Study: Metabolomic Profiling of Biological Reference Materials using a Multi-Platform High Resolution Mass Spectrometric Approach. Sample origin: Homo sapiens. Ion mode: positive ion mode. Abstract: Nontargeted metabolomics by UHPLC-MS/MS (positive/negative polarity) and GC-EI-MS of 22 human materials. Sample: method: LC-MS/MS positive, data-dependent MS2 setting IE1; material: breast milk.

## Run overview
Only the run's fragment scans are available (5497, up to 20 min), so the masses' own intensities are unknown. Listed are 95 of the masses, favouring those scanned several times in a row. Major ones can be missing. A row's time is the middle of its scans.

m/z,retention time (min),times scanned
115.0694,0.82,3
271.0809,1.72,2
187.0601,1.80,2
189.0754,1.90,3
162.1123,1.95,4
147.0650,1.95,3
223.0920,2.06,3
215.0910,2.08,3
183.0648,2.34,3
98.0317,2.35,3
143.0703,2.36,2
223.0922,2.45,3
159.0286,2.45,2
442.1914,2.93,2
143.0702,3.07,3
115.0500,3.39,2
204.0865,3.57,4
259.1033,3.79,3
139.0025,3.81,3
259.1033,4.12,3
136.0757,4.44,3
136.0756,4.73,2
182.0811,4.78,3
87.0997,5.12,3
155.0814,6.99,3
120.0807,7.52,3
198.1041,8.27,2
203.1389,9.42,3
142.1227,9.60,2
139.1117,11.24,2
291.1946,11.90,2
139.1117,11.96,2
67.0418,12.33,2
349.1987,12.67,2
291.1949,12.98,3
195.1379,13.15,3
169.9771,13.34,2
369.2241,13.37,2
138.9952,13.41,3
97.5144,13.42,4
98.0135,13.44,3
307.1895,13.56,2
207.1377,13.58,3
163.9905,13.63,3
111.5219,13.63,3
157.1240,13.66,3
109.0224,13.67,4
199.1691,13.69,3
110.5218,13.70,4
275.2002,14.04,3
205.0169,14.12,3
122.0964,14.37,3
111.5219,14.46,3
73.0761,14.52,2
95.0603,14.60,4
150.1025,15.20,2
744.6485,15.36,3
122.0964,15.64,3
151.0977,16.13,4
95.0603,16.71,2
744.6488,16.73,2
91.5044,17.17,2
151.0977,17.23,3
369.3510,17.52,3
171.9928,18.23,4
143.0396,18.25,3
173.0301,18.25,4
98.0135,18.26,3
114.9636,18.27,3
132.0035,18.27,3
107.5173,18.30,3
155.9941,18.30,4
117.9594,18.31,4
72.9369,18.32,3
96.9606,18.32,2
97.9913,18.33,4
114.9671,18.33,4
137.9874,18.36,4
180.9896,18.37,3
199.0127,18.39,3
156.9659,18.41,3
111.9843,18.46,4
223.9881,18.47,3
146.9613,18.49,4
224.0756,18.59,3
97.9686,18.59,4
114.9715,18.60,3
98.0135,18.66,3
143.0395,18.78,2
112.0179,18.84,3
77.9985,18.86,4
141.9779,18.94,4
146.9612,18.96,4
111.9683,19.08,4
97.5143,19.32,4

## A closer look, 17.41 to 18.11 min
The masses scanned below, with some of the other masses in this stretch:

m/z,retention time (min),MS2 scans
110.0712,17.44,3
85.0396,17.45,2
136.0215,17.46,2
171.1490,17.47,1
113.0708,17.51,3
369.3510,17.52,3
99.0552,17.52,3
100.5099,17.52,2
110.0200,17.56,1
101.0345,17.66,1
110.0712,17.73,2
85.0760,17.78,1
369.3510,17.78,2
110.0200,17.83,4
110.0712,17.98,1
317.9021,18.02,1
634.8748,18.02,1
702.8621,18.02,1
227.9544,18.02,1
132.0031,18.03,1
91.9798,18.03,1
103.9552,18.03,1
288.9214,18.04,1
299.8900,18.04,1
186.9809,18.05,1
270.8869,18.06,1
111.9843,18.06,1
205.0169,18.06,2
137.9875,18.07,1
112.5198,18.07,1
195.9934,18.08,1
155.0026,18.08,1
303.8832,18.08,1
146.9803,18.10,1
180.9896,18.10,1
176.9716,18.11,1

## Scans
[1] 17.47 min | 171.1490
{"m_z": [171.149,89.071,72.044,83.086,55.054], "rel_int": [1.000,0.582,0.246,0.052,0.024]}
Ion C9H19N2O+, likely [M+H]+ of C9H18N2O; structure open.
Structure candidates for C9H18N2O [M+H]+, most likely first:
3-Cyclohexyl-1,1-dimethylurea, CN(C)C(=O)NC1CCCCC1: 0.28
something else: 0.72
Peak assignments:
m/z 55.054 C4H7+
m/z 72.044 C3H6NO+ (loss of C6H13N)
m/z 83.086 C6H11+ (loss of C3H8N2O)
m/z 89.071 C3H9N2O+ (loss of C6H10)
m/z 171.149 C9H19N2O+ (precursor)

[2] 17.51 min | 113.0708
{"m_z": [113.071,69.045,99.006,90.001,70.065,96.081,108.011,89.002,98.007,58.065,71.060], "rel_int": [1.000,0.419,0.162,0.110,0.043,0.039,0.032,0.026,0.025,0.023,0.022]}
Ion C5H9N2O+, likely [M+H]+ of C5H8N2O; structure open.
Structure candidates for C5H8N2O [M+H]+, most likely first:
OCCn1ccnc1: 0.45
something else: 0.55
Peak assignments:
m/z 58.065 C3H8N+ (loss of C2HNO)
m/z 69.045 C3H5N2+ (loss of C2H4O)
m/z 70.065 C4H8N+ (loss of HNCO)
m/z 71.060 C3H7N2+ (loss of C2H2O)
m/z 113.071 C5H9N2O+ (precursor)

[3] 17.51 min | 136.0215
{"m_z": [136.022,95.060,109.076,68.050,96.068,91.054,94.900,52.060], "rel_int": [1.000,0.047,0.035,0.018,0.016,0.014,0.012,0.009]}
Tentative composition C7H6NS+.

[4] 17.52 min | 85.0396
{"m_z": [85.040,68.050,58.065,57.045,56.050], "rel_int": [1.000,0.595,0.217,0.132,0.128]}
Ion C3H5N2O+, likely [M+H]+ of C3H4N2O; structure open.

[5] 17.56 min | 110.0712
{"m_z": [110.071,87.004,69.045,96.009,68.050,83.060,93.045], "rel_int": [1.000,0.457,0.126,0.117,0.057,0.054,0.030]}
Ion C5H8N3+, likely [M+H]+ of C5H7N3; structure open.

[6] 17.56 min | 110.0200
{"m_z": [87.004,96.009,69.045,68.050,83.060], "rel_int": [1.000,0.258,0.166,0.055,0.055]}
Reads as inorganic or metal-containing ion. This scan alone may not settle the call.

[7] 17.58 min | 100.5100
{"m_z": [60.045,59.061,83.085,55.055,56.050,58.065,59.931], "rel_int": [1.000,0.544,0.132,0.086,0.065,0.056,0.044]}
No annotation.

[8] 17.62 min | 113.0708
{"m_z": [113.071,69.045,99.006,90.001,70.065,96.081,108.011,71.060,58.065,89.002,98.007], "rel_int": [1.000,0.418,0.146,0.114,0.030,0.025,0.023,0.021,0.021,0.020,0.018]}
Ion C5H9N2O+, likely [M+H]+ of C5H8N2O; structure open.
Structure candidates for C5H8N2O [M+H]+, most likely first:
OCCn1ccnc1: 0.45
something else: 0.55
Peak assignments:
m/z 58.065 C3H8N+ (loss of C2HNO)
m/z 69.045 C3H5N2+ (loss of C2H4O)
m/z 70.065 C4H8N+ (loss of HNCO)
m/z 71.060 C3H7N2+ (loss of C2H2O)
m/z 113.071 C5H9N2O+ (precursor)

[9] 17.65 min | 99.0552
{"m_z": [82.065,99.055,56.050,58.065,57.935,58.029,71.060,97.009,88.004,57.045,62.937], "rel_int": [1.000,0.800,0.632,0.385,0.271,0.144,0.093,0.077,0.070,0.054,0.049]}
Ion C4H7N2O+, likely [M+H]+ of C4H6N2O; structure open.

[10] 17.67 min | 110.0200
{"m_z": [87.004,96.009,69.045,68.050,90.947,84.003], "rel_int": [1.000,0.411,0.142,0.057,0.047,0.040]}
Reads as inorganic or metal-containing ion. This scan alone may not settle the call.

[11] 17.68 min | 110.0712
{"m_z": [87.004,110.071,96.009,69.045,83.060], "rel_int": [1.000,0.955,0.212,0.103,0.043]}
Ion C5H8N3+, likely [M+H]+ of C5H7N3; structure open.

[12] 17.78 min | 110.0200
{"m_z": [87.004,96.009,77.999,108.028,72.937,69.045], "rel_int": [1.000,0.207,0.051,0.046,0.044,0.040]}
Reads as inorganic or metal-containing ion.

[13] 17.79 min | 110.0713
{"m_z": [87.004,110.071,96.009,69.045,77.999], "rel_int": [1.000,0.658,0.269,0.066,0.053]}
Tentative composition C5H8N3+. This scan alone may not settle the call. Much of the strong signal is not assigned to this ion.

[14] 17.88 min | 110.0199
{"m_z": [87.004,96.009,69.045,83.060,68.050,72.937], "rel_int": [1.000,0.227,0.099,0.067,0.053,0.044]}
Reads as inorganic or metal-containing ion. This scan alone may not settle the call.

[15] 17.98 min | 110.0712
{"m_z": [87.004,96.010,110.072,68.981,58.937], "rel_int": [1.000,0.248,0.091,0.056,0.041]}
Ion C5H8N3+, likely [M+H]+ of C5H7N3; structure open. Much of the strong signal is not assigned to this ion.

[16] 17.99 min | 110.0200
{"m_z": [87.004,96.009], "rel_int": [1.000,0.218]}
Reads as inorganic or metal-containing ion.

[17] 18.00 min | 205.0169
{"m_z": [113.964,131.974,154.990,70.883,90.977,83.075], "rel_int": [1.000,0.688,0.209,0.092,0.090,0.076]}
Reads as inorganic or metal-containing ion.

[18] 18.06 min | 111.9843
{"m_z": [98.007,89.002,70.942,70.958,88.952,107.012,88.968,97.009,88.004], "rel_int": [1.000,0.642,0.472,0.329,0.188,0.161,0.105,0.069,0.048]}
Reads as inorganic or metal-containing ion.

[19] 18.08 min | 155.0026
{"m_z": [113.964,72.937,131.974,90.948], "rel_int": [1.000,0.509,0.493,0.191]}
Reads as inorganic or metal-containing ion.

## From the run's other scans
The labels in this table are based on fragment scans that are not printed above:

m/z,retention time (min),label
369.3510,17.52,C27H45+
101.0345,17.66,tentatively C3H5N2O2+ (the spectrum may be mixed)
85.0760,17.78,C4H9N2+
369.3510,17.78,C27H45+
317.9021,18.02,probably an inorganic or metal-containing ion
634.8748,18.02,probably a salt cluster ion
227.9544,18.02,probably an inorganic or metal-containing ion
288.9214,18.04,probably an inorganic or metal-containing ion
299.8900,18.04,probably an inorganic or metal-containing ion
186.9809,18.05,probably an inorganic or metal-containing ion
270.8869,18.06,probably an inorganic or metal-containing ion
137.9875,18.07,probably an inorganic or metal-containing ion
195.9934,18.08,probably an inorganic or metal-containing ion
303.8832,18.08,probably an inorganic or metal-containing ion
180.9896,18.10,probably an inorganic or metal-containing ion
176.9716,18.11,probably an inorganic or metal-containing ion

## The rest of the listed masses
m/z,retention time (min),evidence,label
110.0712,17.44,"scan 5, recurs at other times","probably C5H7N3 [M+H]+ (perhaps background, or a peak's tail)"
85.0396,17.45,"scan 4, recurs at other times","probably C3H4N2O [M+H]+ (perhaps background, or a peak's tail)"
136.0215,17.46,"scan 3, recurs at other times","tentatively C7H6NS+ (perhaps background, or a peak's tail)"
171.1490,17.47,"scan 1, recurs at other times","probably C9H18N2O [M+H]+ (perhaps background, or a peak's tail)"
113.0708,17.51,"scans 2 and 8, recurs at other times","probably C5H8N2O [M+H]+ (perhaps background, or a peak's tail)"
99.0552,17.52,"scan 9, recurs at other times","probably C4H6N2O [M+H]+ (perhaps background, or a peak's tail)"
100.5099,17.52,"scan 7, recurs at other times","unassigned (perhaps background, or a peak's tail)"
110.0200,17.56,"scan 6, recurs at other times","probably an inorganic or metal-containing ion (perhaps background, or a peak's tail)"
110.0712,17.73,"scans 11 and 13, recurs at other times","probably C5H7N3 [M+H]+ (perhaps background, or a peak's tail)"
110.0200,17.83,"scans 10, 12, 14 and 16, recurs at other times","probably an inorganic or metal-containing ion (perhaps background, or a peak's tail)"
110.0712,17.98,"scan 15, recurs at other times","probably C5H7N3 [M+H]+ (the spectrum may be mixed) (perhaps background, or a peak's tail)"
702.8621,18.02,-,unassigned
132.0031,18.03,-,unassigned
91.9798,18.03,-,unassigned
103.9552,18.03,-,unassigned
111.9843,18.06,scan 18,probably an inorganic or metal-containing ion
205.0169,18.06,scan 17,probably an inorganic or metal-containing ion
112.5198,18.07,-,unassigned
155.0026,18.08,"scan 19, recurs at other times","probably an inorganic or metal-containing ion (perhaps background, or a peak's tail)"
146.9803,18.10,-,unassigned